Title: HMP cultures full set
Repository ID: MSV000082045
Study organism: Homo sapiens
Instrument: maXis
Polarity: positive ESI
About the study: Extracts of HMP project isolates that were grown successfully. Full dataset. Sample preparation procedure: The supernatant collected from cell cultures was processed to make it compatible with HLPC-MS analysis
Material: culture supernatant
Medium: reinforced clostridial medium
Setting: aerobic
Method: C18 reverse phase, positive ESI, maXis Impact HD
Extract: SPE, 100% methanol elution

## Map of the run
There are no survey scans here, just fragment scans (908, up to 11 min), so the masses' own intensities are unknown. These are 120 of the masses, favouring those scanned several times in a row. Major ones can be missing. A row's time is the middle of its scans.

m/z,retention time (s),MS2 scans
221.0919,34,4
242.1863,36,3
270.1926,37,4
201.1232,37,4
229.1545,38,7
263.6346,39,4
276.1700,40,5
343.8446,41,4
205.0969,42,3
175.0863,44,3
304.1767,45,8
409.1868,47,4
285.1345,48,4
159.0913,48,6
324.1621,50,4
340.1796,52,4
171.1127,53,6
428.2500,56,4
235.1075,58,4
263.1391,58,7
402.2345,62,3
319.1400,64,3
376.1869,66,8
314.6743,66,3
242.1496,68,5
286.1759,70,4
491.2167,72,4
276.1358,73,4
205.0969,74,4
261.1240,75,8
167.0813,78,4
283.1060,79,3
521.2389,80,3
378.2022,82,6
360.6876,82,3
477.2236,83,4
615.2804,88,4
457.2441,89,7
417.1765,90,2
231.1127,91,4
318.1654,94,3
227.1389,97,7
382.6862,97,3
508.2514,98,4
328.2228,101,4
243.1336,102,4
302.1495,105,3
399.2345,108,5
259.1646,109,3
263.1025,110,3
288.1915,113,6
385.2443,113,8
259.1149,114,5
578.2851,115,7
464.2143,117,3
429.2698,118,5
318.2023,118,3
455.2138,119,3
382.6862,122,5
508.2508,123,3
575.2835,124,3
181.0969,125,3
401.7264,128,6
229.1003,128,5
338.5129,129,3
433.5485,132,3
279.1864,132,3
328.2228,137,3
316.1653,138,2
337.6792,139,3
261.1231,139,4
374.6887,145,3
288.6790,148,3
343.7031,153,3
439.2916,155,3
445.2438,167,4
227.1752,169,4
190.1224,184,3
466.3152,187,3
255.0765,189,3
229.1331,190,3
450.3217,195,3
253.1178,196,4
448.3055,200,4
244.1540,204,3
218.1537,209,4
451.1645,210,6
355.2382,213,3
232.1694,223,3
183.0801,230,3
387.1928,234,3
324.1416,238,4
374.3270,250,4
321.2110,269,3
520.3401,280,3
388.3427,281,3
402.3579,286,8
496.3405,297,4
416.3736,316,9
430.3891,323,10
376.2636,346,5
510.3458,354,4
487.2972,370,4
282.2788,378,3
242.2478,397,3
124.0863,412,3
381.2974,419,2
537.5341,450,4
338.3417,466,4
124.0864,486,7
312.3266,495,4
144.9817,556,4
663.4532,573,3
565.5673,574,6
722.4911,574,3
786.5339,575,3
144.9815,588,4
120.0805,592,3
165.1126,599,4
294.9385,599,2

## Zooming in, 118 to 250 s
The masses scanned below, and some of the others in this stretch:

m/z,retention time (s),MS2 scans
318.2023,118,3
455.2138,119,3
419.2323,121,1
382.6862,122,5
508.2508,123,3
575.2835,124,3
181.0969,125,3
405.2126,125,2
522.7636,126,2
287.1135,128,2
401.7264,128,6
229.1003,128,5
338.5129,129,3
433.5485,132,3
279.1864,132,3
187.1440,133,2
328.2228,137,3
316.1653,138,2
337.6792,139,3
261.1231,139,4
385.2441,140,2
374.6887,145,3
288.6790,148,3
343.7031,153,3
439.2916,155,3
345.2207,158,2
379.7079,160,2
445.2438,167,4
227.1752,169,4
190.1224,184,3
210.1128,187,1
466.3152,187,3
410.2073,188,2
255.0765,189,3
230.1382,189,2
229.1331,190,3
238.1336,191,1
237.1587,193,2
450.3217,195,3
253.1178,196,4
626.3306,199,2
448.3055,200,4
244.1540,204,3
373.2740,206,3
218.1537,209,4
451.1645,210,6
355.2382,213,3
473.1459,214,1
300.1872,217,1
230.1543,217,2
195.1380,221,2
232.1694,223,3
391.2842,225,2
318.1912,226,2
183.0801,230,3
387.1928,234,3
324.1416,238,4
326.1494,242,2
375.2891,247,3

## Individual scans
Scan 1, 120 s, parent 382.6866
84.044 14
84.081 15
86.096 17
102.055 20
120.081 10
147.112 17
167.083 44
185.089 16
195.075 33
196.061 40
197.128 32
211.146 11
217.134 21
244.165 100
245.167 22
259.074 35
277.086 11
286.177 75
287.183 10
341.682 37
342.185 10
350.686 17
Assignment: By mass alone: 120.081 C8H10N+, 102.055 C4H8NO2+, 86.096 C5H12N+, 84.081 C5H10N+, 84.044 C4H6NO+. Often a marker: 86.096 (leucine or isoleucine immonium); isomers are possible.

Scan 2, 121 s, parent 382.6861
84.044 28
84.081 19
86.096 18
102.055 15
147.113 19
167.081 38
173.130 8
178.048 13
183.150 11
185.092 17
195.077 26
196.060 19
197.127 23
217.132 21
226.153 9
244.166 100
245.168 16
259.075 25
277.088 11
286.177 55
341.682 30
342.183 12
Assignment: By mass alone: 102.055 C4H8NO2+, 86.096 C5H12N+, 84.081 C5H10N+. Often a marker: 86.096 (leucine or isoleucine immonium), 84.081 (lysine or pipecolate immonium); isomers are possible.

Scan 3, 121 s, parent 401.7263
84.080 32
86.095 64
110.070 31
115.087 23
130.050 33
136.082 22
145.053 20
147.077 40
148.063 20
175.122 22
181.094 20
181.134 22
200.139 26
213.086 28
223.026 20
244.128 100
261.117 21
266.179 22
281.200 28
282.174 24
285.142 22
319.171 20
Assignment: By mass alone: 115.087 C5H11N2O+, 84.080 C5H10N+. Often a marker: 84.080 (lysine or pipecolate immonium); isomers are possible.

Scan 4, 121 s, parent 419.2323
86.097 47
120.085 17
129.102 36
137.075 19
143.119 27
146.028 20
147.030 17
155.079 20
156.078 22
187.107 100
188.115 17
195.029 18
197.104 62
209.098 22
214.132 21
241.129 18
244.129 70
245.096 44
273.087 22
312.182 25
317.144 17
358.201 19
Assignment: By mass alone: 143.119 C7H15N2O+, 86.097 C5H12N+. Often a marker: 86.097 (leucine or isoleucine immonium); isomers are possible.

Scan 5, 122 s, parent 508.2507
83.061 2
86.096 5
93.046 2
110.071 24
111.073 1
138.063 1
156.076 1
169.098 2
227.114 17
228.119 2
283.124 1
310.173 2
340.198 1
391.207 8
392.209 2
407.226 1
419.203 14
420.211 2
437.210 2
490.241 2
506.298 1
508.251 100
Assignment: Likely formula C22H33N7O7 ([M+H]+, ion C22H34N7O7+).
Possible structures for C22H33N7O7 [M+H]+ (probability):
- 0.21 CCC(C)C(NC(=O)CNC(=O)C1CCC(=O)N1)C(=O)NC(Cc1cnc[nH]1)C(=O)NC(C)C(=O)O (in silico)
- 0.79 other
Peak formulas, by exact mass:
- 83.061: C4H7N2+
- 86.096: C5H12N+
- 110.071: C5H8N3+
- 156.076: C6H10N3O2+
- 227.114: C9H15N4O3+
- 340.198: C15H26N5O4+
- 391.207: C18H27N6O4+
- 419.203: C19H27N6O5+
- 437.210: C19H29N6O6+
- 490.241: C22H32N7O6+
- 508.251: C22H34N7O7+ (precursor)

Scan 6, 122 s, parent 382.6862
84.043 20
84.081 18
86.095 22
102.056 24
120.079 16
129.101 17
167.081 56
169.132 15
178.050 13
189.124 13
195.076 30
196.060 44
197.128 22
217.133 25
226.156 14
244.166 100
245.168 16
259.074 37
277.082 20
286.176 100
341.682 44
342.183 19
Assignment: By mass alone: 102.056 C4H8NO2+, 84.081 C5H10N+. Often a marker: 84.081 (lysine or pipecolate immonium); isomers are possible.

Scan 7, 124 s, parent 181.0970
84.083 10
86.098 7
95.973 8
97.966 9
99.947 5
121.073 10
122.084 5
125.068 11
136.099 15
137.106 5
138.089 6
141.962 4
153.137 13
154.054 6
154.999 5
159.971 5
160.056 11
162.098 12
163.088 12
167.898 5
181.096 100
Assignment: Ion formula probably C9H13N2O2+. May be an in-source fragment.

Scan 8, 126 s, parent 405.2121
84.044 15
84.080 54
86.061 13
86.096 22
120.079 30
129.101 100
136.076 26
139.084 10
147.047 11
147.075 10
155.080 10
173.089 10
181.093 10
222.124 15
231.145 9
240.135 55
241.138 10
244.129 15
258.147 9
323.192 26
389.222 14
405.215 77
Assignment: Ion formula probably C20H29N4O5+. A better scan would help confirm this.
Peak formulas, by exact mass:
- 84.044: C4H6NO+
- 84.080: C5H10N+
- 86.061: C4H8NO+
- 86.096: C5H12N+
- 129.101: C6H13N2O+
- 136.076: C8H10NO+
- 147.075: C5H11N2O3+
- 155.080: C7H11N2O2+
- 181.093: C4H13N4O4+
- 231.145: C9H19N4O3+
- 244.129: C10H18N3O4+
- 258.147: C16H20NO2+
- 405.215: C20H29N4O5+ (precursor)

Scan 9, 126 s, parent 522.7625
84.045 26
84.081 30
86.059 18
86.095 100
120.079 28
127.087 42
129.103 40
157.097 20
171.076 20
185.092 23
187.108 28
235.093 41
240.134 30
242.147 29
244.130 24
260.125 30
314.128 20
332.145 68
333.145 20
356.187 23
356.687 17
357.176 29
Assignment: By mass alone: 129.103 C6H13N2O+, 127.087 C6H11N2O+, 86.095 C5H12N+, 86.059 C4H8NO+, 84.081 C5H10N+, 84.045 C4H6NO+. Often a marker: 86.095 (leucine or isoleucine immonium), 84.081 (lysine or pipecolate immonium), 84.045 (glutamate or glutamine fragment); isomers are possible.

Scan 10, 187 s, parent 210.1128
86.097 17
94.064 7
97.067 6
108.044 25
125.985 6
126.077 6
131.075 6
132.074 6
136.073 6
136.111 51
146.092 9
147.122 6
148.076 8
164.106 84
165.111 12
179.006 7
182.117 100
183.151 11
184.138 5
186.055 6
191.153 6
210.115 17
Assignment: Likely formula C11H15NO3 ([M+H]+, ion C11H16NO3+). A better scan would help confirm this.
Peak formulas, by exact mass:
- 86.097: C5H12N+
- 94.064: C6H8N+
- 108.044: C6H6NO+
- 136.111: C9H14N+
- 148.076: C9H10NO+
- 164.106: C10H14NO+
- 182.117: C10H16NO2+

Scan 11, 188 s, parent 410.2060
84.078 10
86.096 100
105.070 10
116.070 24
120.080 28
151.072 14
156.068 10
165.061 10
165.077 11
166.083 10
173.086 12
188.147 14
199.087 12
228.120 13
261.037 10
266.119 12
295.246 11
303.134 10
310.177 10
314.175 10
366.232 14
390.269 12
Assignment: By mass alone: 120.080 C8H10N+, 116.070 C5H10NO2+, 105.070 C8H9+, 86.096 C5H12N+. Often a marker: 120.080 (phenylalanine immonium), 86.096 (leucine or isoleucine immonium); isomers are possible.

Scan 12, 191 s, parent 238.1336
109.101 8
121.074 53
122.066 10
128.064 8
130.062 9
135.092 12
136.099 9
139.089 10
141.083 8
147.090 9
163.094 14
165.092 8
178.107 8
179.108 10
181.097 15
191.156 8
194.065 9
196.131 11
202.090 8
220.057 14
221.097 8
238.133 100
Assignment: By mass alone: 109.101 C8H13+.

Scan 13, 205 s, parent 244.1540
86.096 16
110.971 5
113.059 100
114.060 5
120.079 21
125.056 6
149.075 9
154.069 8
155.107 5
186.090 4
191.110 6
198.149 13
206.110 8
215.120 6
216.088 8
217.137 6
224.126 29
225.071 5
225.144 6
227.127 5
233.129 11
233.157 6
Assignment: Ion formula C12H22NO4+; adduct and structure open.
Peak formulas, by exact mass:
- 86.096: C5H12N+
- 113.059: C6H9O2+
- 155.107: C9H15O2+
- 198.149: C11H20NO2+
- 227.127: C12H19O4+

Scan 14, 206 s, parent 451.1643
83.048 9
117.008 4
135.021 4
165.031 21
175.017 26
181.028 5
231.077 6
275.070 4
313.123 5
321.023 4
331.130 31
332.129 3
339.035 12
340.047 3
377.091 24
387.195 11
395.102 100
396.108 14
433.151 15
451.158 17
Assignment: Mass differences fit H2O to 433.151, C4H8 to 395.102. Candidate ion formulas, none certain: C21H28N2O7P+, score 0.20.

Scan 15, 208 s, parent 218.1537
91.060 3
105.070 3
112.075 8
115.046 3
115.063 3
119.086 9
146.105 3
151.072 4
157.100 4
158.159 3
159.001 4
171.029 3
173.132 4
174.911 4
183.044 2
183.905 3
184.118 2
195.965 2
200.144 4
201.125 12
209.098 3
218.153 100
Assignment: Likely formula C14H19NO ([M+H]+, ion C14H20NO+).

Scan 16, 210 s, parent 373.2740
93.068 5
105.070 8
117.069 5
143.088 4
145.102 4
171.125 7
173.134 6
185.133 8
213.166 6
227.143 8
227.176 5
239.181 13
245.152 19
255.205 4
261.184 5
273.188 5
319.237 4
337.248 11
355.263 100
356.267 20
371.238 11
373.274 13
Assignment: cholic acid, CC(CCC(=O)O)C1CCC2C3C(O)CC4CC(O)CCC4(C)C3CC(O)C12C or a close isomer (C24H40O5, [M+H-2H2O]+). Class: Steroids and steroid derivatives.
Possible structures for C24H40O5 [M+H-2H2O]+ (probability):
- 0.46 cholic acid, CC(CCC(=O)O)C1CCC2C3C(O)CC4CC(O)CCC4(C)C3CC(O)C12C
- 0.05 CC(CCC(=O)O)C1CCC2C3C(O)CC4(O)CCCCC4(C)C3CC(O)C12C
- 0.04 CC(CCC(=O)O)C1CC2C3C(O)CC4CC(O)CCC4(C)C3CC(O)C2(C)C1
- 0.04 avicholic acid, CC(CCC(=O)O)C1C(O)CC2C3C(O)CC4CC(O)CCC4(C)C3CCC21C
- 0.04 3alpha,12alpha,15alpha-Trihydroxy-5beta-cholan-24-oic Acid, CC(CCC(=O)O)C1CC(O)C2C3CCC4CC(O)CCC4(C)C3CC(O)C12C
- 0.37 other
Peak formulas, by exact mass:
- 105.070: C8H9+
- 117.069: C9H9+
- 185.133: C14H17+
- 227.143: C16H19O+
- 239.181: C18H23+
- 245.152: C16H21O2+
- 261.184: C17H25O2+
- 355.263: C24H35O2+
- 373.274: C24H37O3+ (precursor)

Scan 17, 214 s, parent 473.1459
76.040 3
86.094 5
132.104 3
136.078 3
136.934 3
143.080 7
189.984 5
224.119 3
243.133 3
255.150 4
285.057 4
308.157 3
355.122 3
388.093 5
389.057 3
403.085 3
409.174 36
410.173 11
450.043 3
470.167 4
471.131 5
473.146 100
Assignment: By mass alone: 76.040 C2H6NO2+.

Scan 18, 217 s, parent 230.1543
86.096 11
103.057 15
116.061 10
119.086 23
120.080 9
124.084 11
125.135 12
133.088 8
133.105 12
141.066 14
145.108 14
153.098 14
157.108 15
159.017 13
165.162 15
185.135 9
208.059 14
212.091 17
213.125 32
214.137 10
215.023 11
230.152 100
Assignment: Ion formula probably C15H20NO+.

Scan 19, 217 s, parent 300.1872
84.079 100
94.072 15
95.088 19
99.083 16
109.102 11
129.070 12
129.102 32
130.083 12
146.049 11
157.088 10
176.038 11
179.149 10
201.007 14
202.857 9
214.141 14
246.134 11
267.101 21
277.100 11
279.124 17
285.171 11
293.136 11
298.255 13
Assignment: By mass alone: 84.079 C5H10N+. Often a marker: 84.079 (lysine or pipecolate immonium); isomers are possible.

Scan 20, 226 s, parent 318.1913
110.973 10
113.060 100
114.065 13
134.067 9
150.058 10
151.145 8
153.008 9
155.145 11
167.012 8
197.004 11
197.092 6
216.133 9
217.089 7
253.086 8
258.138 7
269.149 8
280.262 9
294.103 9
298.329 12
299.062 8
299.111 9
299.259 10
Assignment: Ion formula probably C15H28NO6+.
Peak formulas, by exact mass:
- 113.060: C6H9O2+

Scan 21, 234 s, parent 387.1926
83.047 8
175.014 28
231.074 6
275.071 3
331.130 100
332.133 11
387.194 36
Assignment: Mass differences fit C4H8 to 331.130. Candidate ion formulas, none certain: C21H27N2O5+, score 0.16. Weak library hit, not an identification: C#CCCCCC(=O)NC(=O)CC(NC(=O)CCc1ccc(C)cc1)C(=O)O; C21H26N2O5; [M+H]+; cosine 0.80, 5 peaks.

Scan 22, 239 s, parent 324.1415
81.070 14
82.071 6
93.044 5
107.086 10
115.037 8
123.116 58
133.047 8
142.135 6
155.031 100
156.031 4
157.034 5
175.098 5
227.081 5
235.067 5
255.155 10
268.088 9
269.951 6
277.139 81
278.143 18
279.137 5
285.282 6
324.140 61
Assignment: Likely formula C14H23NO6 ([M+Na]+, ion C14H23NNaO6+). Class: Fatty Acyls.
Peak formulas, by exact mass:
- 81.070: C6H9+
- 107.086: C8H11+
- 123.116: C9H15+
- 155.031: C5H8NaO4+
- 324.140: C14H23NNaO6+ (precursor)

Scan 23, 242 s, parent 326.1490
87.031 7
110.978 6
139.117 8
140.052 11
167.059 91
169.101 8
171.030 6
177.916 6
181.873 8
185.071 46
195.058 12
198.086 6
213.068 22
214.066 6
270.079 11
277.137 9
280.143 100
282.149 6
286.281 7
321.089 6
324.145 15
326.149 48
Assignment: Likely formula C18H19N3O3 ([M+H]+, ion C18H20N3O3+).
Peak formulas, by exact mass:
- 167.059: C11H7N2+
- 169.101: C13H13+
- 185.071: C11H9N2O+
- 198.086: C8H12N3O3+
- 213.068: C17H9+
- 280.143: C17H18N3O+

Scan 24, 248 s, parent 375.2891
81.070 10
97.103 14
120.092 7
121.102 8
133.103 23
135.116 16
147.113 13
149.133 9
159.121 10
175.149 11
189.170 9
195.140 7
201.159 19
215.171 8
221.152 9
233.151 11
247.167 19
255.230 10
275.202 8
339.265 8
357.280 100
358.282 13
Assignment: Ion formula C24H39O3+; adduct and structure open. Class: Steroids and steroid derivatives.
Peak formulas, by exact mass:
- 81.070: C6H9+
- 135.116: C10H15+
- 149.133: C11H17+
- 175.149: C13H19+
- 221.152: C14H21O2+
- 247.167: C16H23O2+
- 255.230: C16H31O2+
- 275.202: C18H27O2+
- 339.265: C24H35O+
- 357.280: C24H37O2+

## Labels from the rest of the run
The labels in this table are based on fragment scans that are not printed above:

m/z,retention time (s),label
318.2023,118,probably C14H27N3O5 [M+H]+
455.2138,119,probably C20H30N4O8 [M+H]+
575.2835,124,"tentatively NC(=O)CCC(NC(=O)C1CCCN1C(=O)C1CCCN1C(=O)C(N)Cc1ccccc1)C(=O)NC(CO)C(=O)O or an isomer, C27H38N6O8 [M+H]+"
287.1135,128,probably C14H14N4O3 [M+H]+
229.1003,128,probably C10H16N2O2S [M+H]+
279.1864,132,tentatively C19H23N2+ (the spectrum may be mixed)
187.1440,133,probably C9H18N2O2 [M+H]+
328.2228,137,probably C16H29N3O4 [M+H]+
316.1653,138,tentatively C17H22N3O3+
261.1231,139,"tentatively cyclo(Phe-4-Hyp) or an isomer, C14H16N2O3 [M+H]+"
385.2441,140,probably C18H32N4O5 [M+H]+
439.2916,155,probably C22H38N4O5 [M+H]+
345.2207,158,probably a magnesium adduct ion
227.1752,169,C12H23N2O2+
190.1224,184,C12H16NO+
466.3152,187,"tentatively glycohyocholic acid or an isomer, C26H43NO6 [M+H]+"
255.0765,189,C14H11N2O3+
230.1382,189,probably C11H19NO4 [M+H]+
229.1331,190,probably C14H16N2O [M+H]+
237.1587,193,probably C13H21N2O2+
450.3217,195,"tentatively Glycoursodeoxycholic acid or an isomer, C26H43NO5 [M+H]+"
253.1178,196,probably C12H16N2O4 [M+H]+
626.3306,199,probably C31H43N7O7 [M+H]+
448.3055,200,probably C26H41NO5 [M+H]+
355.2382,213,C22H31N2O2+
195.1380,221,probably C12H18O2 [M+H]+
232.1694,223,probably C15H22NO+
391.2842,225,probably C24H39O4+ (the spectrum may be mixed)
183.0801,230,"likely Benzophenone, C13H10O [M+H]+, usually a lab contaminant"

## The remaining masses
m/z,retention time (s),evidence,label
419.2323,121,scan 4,not assigned
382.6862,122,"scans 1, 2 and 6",not assigned
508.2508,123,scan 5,probably C22H33N7O7 [M+H]+
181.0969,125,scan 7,tentatively C9H13N2O2+
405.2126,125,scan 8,tentatively C20H29N4O5+
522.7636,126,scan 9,not assigned
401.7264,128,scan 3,not assigned
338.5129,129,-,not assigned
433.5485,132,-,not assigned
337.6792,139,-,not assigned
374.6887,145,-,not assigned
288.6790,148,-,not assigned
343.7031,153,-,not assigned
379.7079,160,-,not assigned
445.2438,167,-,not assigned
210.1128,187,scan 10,probably C11H15NO3 [M+H]+
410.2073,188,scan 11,not assigned
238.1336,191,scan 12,not assigned
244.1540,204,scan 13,C12H22NO4+
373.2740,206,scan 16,"cholic acid or an isomer, C24H40O5 [M+H-2H2O]+"
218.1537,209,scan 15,probably C14H19NO [M+H]+
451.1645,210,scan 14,not assigned
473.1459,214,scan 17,not assigned
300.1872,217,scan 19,not assigned
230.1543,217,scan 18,tentatively C15H20NO+
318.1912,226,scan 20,tentatively C15H28NO6+
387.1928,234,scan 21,not assigned
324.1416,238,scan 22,probably C14H23NO6 [M+Na]+
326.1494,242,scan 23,probably C18H19N3O3 [M+H]+
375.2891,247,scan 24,C24H39O3+